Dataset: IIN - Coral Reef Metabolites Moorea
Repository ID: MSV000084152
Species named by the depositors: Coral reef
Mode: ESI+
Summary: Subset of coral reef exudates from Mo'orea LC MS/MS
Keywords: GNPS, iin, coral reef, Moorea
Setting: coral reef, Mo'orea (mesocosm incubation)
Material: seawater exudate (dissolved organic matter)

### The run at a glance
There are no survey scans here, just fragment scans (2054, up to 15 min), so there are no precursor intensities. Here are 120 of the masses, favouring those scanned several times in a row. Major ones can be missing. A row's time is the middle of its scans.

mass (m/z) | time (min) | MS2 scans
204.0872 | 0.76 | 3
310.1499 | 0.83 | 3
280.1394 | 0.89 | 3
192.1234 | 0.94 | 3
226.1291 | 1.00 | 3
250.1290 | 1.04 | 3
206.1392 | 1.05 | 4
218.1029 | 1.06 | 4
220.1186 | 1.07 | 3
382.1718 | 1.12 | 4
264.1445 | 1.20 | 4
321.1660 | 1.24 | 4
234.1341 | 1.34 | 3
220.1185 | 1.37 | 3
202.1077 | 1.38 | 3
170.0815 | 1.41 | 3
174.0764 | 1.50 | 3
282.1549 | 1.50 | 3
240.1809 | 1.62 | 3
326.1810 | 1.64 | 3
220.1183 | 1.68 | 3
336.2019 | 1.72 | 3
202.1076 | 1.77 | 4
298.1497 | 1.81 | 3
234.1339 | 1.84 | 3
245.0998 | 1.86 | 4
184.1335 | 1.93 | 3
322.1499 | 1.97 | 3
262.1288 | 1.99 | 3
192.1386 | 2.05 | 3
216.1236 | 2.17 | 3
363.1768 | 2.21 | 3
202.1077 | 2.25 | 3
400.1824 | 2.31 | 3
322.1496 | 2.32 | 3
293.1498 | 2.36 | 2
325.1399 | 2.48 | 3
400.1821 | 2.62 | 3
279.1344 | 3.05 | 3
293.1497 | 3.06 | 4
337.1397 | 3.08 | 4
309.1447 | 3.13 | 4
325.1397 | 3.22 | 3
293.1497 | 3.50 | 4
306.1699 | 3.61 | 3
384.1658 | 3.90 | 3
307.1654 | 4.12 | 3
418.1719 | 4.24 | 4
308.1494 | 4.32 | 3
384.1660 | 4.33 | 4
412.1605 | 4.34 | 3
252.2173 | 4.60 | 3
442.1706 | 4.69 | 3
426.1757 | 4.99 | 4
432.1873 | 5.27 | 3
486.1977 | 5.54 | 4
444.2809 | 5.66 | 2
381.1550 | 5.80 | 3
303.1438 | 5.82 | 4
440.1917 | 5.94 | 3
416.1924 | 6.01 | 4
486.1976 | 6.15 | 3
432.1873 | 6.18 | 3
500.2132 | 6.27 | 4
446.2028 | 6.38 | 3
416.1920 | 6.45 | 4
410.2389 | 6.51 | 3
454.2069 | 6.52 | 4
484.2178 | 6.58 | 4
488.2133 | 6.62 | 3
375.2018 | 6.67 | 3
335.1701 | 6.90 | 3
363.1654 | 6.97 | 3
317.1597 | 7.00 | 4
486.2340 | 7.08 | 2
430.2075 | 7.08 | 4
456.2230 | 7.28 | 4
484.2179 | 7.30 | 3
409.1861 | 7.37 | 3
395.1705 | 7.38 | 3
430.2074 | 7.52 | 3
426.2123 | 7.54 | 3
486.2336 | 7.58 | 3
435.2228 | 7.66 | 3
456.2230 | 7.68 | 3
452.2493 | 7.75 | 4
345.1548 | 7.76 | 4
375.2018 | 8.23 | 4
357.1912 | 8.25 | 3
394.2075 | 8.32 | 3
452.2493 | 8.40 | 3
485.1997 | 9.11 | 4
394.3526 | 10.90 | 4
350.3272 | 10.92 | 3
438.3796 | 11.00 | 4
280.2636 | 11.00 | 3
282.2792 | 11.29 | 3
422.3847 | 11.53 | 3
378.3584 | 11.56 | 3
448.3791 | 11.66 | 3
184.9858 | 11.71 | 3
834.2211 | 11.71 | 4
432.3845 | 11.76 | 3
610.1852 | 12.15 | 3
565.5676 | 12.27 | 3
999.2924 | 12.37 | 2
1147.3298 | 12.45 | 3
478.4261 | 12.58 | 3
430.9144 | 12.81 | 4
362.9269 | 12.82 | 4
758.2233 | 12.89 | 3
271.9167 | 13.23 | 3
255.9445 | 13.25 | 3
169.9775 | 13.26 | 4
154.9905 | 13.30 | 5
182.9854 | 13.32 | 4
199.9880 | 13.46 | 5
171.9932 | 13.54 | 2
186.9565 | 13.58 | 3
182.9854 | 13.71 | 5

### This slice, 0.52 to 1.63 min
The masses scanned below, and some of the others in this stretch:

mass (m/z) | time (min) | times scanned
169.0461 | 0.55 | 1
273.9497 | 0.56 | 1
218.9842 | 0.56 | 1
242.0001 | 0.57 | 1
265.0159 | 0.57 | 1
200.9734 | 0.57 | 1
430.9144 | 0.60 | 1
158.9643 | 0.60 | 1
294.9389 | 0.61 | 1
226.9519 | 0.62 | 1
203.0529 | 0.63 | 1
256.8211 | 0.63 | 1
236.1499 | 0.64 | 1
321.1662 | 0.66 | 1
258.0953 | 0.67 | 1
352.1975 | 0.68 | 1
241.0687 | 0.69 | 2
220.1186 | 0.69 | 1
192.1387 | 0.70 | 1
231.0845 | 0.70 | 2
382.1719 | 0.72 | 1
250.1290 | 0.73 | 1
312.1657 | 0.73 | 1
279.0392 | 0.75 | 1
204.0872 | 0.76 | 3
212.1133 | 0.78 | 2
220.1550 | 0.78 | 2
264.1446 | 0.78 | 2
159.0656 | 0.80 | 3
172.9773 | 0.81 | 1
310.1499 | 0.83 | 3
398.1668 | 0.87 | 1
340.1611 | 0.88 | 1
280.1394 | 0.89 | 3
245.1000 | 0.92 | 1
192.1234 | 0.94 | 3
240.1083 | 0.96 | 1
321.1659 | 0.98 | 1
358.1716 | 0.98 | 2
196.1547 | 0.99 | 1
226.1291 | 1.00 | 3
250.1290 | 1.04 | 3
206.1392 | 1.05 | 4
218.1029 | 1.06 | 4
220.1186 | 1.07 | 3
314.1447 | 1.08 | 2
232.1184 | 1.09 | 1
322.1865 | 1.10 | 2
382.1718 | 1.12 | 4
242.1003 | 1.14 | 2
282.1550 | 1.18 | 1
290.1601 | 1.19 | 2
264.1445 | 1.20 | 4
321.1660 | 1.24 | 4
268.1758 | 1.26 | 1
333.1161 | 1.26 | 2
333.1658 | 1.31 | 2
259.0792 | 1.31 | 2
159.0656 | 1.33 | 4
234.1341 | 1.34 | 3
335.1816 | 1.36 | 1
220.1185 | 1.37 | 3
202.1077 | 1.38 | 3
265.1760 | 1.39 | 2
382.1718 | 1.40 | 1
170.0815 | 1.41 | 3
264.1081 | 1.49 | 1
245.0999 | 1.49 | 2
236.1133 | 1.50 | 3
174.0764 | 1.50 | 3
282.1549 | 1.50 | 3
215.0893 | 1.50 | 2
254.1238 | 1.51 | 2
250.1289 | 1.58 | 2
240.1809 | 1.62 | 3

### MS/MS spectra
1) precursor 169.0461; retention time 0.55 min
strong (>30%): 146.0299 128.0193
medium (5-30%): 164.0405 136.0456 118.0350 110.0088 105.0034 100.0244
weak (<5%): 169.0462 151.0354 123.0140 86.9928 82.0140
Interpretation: Reads as magnesium adduct ion (MgC5H9N2O3+). Confidence 0.93.

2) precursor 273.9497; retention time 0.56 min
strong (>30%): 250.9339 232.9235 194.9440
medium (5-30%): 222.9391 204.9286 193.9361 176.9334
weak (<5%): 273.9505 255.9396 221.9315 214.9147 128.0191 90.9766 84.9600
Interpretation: Reads as inorganic or metal-containing ion. Confidence 0.80.

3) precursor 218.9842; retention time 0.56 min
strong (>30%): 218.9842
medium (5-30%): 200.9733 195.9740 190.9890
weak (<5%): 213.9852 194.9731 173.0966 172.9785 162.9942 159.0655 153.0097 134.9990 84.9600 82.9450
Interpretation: Reads as inorganic or metal-containing ion. Confidence 0.80.

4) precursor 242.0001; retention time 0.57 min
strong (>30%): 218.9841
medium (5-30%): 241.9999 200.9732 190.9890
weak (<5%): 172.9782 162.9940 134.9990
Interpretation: Reads as inorganic or metal-containing ion. Confidence 0.80.

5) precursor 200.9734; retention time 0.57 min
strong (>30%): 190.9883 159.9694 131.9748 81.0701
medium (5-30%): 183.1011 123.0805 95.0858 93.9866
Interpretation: Reads as inorganic or metal-containing ion. A better scan would help confirm this. Confidence 0.77.

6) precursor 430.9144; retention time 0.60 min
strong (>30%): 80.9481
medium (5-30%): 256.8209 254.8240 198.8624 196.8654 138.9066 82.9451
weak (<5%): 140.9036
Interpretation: Reads as salt cluster ion. Confidence 0.80.

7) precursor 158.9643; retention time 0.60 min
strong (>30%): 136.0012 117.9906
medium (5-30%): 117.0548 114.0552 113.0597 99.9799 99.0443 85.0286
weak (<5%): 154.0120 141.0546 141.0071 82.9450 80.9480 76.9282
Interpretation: Unassigned.

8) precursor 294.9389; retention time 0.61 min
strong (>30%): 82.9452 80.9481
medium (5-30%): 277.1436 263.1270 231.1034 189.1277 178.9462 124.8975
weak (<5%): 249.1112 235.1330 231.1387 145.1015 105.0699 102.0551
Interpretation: Reads as salt cluster ion. A better scan would help confirm this. Confidence 0.78.

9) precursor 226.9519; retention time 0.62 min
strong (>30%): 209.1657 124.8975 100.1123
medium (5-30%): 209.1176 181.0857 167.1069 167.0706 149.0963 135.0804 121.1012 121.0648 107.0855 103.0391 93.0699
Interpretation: Unknown.

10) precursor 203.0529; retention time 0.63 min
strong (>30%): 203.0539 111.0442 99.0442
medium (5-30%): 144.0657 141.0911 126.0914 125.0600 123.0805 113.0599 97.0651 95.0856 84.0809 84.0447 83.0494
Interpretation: By mass alone: 84.0447 C4H6NO+. Commonly read as 84.0447 (glutamate or glutamine fragment), though other structures fit.

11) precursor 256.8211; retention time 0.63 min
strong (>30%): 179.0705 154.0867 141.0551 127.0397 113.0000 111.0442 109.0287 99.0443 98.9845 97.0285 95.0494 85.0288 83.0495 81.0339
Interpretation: Unassigned.

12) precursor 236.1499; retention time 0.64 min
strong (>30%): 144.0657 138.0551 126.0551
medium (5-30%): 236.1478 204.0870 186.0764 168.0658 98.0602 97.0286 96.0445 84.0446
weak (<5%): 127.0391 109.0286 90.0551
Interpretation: No confident match or formula.

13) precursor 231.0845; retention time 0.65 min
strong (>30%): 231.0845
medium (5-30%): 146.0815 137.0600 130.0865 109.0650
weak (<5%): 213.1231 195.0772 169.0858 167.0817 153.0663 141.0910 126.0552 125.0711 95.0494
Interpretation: Best ion formula, uncertain: C8H16NaO6+.

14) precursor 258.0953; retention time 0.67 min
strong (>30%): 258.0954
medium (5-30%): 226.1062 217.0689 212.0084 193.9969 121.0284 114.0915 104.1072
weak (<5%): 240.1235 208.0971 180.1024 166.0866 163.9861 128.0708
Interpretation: Likely Methyl 2-acetamido-2-deoxy-glucopyranoside, COC1OC(CO)C(O)C(O)C1NC(C)=O or a close isomer (C9H17NO6, [M+Na]+). Confidence 0.72. Likely class: Organooxygen compounds. Another ion of the same compound would help confirm this.
Peaks: 258.0954 precursor | 217.0689 C7H14NaO6+ loss of C2H3N | 166.0866 C9H12NO2+ | 128.0708 C6H10NO2+ loss of C3H7NaO4 | 121.0284 C7H5O2+ | 114.0915 C6H12NO+ loss of C3H5NaO5 | 104.1072 C5H14NO+ loss of C4H3NaO5

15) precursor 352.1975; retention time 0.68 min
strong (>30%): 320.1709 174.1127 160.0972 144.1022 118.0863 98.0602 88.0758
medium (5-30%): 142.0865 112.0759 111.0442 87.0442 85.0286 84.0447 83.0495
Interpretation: Precursor loses CH4O to 320.1709. Tentative formulas, best first: C15H30NO8+ 0.71. If C15H30NO8+: fragments: 320.1709 C14H26NO7+, 174.1127 C8H16NO3+, 160.0972 C7H14NO3+, 111.0442 C6H7O2+, 87.0442 C4H7O2+, 85.0286 C4H5O2+, 83.0495 C5H7O+.

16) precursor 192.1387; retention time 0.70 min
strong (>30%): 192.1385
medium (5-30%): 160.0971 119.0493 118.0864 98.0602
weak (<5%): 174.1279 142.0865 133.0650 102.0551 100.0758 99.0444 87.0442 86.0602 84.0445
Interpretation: Tentatively DEET, CCN(CC)C(=O)c1cccc(C)c1 or a related isomer (C12H17NO, [M+H]+). Confidence 0.58.
Peaks: 192.1385 precursor | 174.1279 C12H16N+ loss of H2O | 133.0650 C9H9O+ loss of C3H9N | 119.0493 C8H7O+ loss of C4H11N | 100.0758 C5H10NO+ loss of C7H8 | 98.0602 C5H8NO+ loss of C7H10 | 86.0602 C4H8NO+ loss of C8H10 | 84.0445 C4H6NO+ loss of C8H12
Candidates for C12H17NO [M+H]+, with the chance of each: DEET, CCN(CC)C(=O)c1cccc(C)c1 0.13 | none of these 0.87

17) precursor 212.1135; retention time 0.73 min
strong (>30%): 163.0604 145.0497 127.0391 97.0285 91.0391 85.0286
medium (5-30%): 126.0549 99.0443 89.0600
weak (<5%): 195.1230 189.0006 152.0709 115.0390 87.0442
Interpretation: Tentatively Methyl beta-galactoside, COC1OC(CO)C(O)C(O)C1O or a related isomer (C7H14O6, [M+NH4]+). Confidence 0.51. Likely class: Organooxygen compounds.
Peaks: 163.0604 C6H11O5+ | 145.0497 C6H9O4+ | 127.0391 C6H7O3+ | 115.0390 C5H7O3+ | 99.0443 C5H7O2+ | 97.0285 C5H5O2+ | 91.0391 C3H7O3+ loss of C4H11NO3 | 89.0600 C4H9O2+ loss of C3H9NO4 | 87.0442 C4H7O2+ | 85.0286 C4H5O2+

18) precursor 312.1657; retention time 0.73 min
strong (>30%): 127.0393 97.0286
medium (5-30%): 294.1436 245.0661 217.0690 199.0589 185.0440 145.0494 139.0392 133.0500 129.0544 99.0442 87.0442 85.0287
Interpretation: By mass alone: 133.0500 C5H9O4+, 99.0442 C5H7O2+, 97.0286 C5H5O2+, 87.0442 C4H7O2+, 85.0287 C4H5O2+.

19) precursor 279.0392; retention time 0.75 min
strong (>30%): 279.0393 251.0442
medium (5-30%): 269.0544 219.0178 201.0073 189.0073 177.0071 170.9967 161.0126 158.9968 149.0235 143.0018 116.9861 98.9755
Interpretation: Reads as calcium adduct ion (CaC8H15O8+). Confidence 0.87.

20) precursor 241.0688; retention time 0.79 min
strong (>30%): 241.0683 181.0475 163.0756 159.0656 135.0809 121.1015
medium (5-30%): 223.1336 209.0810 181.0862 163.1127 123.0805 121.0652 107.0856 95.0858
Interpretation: Tentatively triacetin, CC(=O)OCC(COC(C)=O)OC(C)=O or a related isomer (C9H14O6, [M+Na]+). Confidence 0.62.
Peaks: 241.0683 precursor | 181.0475 C7H10NaO4+ loss of C2H4O2 | 159.0656 C7H11O4+ loss of C2H3NaO2 | 123.0805 C8H11O+ loss of CH3NaO5 | 121.0652 C8H9O+ | 95.0858 C7H11+ loss of C2H3NaO6

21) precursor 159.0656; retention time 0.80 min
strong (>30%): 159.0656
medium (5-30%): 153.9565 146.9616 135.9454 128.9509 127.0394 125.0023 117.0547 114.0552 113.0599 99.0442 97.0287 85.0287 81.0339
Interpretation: Likely formula C7H10O4 ([M+H]+, ion C7H11O4+). Confidence 0.88.
Peaks: 159.0656 precursor | 127.0394 C6H7O3+ loss of CH4O | 117.0547 C5H9O3+ loss of C2H2O | 113.0599 C6H9O2+ loss of CH2O2 | 99.0442 C5H7O2+ loss of C2H4O2 | 97.0287 C5H5O2+ loss of C2H6O2 | 85.0287 C4H5O2+ loss of C3H6O2 | 81.0339 C5H5O+ loss of C2H6O3

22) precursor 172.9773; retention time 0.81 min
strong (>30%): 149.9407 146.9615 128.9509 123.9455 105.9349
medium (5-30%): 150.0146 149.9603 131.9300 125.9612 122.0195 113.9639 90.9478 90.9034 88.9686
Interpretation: Reads as inorganic or metal-containing ion. Confidence 0.80.

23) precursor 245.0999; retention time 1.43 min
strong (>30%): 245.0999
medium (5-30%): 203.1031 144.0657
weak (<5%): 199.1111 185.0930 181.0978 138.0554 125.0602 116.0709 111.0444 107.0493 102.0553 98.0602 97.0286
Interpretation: Best ion formula, uncertain: C9H18NaO6+. A better scan would help confirm this.

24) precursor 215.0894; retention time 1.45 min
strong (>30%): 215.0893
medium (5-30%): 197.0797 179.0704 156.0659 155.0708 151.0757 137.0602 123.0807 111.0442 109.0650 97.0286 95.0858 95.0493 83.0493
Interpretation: Likely formula C8H16O5 ([M+Na]+, ion C8H16NaO5+). A better scan would help confirm this. Confidence 0.79.
Peaks: 215.0893 precursor | 155.0708 C8H11O3+ | 137.0602 C8H9O2+ | 123.0807 C8H11O+ | 111.0442 C6H7O2+ | 109.0650 C7H9O+ | 97.0286 C5H5O2+ | 95.0858 C7H11+ | 95.0493 C6H7O+ | 83.0493 C5H7O+

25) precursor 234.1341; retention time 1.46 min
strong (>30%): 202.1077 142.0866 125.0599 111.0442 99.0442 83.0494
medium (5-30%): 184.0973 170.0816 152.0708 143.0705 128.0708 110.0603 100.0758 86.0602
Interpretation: Tentatively N-(4-hydroxy-2,5-dimethoxy-6-methyloxan-3-yl)acetamide, COC1OC(C)C(OC)C(O)C1NC(C)=O or a related isomer (C10H19NO5, [M+H]+). Confidence 0.51. Likely class: Organooxygen compounds.
Peaks: 202.1077 C9H16NO4+ loss of CH4O | 184.0973 C9H14NO3+ | 170.0816 C8H12NO3+ | 152.0708 C8H10NO2+ | 143.0705 C7H11O3+ loss of C3H9NO2 | 142.0866 C7H12NO2+ loss of C3H8O3 | 128.0708 C6H10NO2+ loss of C4H10O3 | 125.0599 C7H9O2+ | 111.0442 C6H7O2+ | 110.0603 C6H8NO+ | 100.0758 C5H10NO+ loss of C5H10O4 | 99.0442 C5H7O2+ loss of C5H13NO3 | 86.0602 C4H8NO+ loss of C6H12O4 | 83.0494 C5H7O+ loss of C5H13NO4

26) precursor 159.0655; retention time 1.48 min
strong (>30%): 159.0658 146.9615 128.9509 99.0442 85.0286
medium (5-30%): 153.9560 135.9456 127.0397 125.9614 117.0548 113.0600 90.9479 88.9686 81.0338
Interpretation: Likely formula C7H10O4 ([M+H]+, ion C7H11O4+).

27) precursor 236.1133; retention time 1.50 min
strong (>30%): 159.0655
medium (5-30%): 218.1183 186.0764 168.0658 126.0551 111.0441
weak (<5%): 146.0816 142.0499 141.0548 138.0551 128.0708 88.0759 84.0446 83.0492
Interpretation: Best ion formula, uncertain: C9H18NO6+. Confidence 0.86.
Peaks: 186.0764 C8H12NO4+ | 168.0658 C8H10NO3+ | 159.0655 C7H11O4+ loss of C2H7NO2 | 146.0816 C6H12NO3+ loss of C3H6O3 | 142.0499 C6H8NO3+ | 141.0548 C7H9O3+ | 138.0551 C7H8NO2+ | 128.0708 C6H10NO2+ loss of C3H8O4 | 126.0551 C6H8NO2+ | 111.0441 C6H7O2+ | 88.0759 C4H10NO+ loss of C5H8O5 | 84.0446 C4H6NO+ loss of C5H12O5 | 83.0492 C5H7O+ loss of C4H11NO5

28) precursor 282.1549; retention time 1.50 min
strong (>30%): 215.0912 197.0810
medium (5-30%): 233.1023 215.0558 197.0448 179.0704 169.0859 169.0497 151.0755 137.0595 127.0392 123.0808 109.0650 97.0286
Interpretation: Best ion formula, uncertain: C11H24NO7+. Confidence 0.76.
Peaks: 233.1023 C10H17O6+ | 215.0912 C10H15O5+ | 197.0810 C10H13O4+ | 179.0704 C10H11O3+ | 169.0859 C9H13O3+ | 169.0497 C8H9O4+ | 151.0755 C9H11O2+ | 137.0595 C8H9O2+ | 127.0392 C6H7O3+ | 123.0808 C8H11O+ | 109.0650 C7H9O+ | 97.0286 C5H5O2+

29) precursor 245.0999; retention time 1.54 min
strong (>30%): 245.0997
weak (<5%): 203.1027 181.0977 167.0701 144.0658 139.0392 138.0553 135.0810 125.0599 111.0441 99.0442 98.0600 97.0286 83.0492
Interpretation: By mass alone: 138.0553 C7H8NO2+, 135.0810 C9H11O+, 98.0600 C5H8NO+, 83.0492 C5H7O+.

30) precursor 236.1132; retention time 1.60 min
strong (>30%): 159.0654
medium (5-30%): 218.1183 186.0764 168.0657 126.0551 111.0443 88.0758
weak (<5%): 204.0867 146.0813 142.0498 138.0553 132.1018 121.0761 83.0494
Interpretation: Likely triacetin, CC(=O)OCC(COC(C)=O)OC(C)=O (C9H14O6, [M+NH4]+). Confidence 0.78.
Peaks: 204.0867 C8H14NO5+ loss of CH4O | 186.0764 C8H12NO4+ | 168.0657 C8H10NO3+ | 159.0654 C7H11O4+ loss of C2H7NO2 | 111.0443 C6H7O2+ | 83.0494 C5H7O+ loss of C4H11NO5
Candidates for C9H14O6 [M+NH4]+, with the chance of each: triacetin, CC(=O)OCC(COC(C)=O)OC(C)=O 0.78 | 1,1-diacetyloxypropan-2-yl acetate, CC(=O)OC(C)C(OC(C)=O)OC(C)=O 0.08 | none of these 0.14

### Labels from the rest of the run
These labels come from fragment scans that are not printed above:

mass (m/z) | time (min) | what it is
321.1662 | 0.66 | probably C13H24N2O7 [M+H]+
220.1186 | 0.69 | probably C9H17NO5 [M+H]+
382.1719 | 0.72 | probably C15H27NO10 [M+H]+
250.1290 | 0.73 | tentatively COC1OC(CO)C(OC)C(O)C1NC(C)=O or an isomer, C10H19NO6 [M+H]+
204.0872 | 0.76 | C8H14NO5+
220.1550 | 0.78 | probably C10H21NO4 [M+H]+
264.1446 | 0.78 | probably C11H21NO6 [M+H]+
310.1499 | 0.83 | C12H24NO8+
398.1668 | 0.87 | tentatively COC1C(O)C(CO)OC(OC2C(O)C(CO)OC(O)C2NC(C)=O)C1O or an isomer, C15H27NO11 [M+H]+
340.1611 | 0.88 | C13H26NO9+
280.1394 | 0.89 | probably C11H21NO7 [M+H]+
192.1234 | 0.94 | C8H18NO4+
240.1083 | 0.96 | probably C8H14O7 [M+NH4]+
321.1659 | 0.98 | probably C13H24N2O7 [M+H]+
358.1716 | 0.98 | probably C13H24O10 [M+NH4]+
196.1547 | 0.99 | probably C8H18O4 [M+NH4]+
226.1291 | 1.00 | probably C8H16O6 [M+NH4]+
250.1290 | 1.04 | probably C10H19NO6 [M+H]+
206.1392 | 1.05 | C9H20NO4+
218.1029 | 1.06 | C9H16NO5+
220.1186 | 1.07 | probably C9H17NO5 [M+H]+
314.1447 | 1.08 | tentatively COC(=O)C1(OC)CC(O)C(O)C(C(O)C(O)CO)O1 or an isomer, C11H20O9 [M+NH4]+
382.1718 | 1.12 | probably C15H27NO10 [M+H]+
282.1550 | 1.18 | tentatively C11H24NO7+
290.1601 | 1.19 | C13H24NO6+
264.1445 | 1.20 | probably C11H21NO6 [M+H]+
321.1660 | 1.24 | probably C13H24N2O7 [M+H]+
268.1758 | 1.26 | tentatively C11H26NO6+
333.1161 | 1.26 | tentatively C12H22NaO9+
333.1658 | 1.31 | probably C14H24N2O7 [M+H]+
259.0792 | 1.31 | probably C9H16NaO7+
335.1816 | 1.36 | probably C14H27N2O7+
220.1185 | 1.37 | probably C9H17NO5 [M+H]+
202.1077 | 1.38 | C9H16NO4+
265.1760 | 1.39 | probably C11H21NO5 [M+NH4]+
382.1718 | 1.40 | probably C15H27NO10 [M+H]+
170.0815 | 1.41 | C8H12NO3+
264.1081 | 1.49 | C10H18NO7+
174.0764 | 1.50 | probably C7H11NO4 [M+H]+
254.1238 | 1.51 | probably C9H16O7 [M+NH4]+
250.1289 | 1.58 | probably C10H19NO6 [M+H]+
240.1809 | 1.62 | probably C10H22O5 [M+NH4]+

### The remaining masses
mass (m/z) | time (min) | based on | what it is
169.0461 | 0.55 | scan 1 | probably a magnesium adduct ion
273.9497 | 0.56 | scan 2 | probably an inorganic or metal-containing ion
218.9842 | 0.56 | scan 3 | probably an inorganic or metal-containing ion
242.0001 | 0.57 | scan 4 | probably an inorganic or metal-containing ion
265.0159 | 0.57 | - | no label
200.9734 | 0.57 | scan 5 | probably an inorganic or metal-containing ion
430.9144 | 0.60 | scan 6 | probably a salt cluster ion
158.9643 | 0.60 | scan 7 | no label
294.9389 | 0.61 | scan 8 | probably a salt cluster ion
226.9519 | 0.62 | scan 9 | no label
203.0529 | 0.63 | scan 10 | no label
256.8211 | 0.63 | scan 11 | no label
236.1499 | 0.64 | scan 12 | no label
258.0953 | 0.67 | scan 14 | likely Methyl 2-acetamido-2-deoxy-glucopyranoside or an isomer, C9H17NO6 [M+Na]+
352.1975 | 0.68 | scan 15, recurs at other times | no label (perhaps background, or a peak's tail)
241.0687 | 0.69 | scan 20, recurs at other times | tentatively triacetin or an isomer, C9H14O6 [M+Na]+ (perhaps background, or a peak's tail)
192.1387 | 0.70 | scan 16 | tentatively DEET or an isomer, C12H17NO [M+H]+
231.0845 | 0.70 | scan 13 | tentatively C8H16NaO6+
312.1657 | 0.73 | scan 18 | no label
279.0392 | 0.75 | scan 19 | probably a calcium adduct ion
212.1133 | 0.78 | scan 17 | tentatively Methyl beta-galactoside or an isomer, C7H14O6 [M+NH4]+
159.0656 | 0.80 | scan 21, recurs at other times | probably C7H10O4 [M+H]+ (perhaps background, or a peak's tail)
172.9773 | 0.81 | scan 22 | probably an inorganic or metal-containing ion
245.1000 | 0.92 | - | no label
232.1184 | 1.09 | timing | probably [M+H-H2O]+ of the molecule that gives 250.1290 (C10H19NO6)
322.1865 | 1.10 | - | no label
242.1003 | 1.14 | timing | probably [M+Na]+ of the molecule that gives 220.1186 (C9H17NO5)
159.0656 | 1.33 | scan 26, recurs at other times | probably C7H10O4 [M+H]+ (perhaps background, or a peak's tail)
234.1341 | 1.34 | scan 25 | tentatively N-(4-hydroxy-2,5-dimethoxy-6-methyloxan-3-yl)acetamide or an isomer, C10H19NO5 [M+H]+
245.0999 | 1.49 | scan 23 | tentatively C9H18NaO6+
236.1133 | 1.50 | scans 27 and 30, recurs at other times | likely triacetin, C9H14O6 [M+NH4]+ (perhaps background, or a peak's tail)
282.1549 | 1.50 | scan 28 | tentatively C11H24NO7+
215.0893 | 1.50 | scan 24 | probably C8H16O5 [M+Na]+

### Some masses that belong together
- At 1.04 min, 2 masses probably come from one molecule, C10H19NO6: 250.1290 [M+H]+ and 232.1184 [M+H-H2O]+.
- At 1.07 min, 2 masses probably come from one molecule, C9H17NO5: 220.1186 [M+H]+ and 242.1003 [M+Na]+.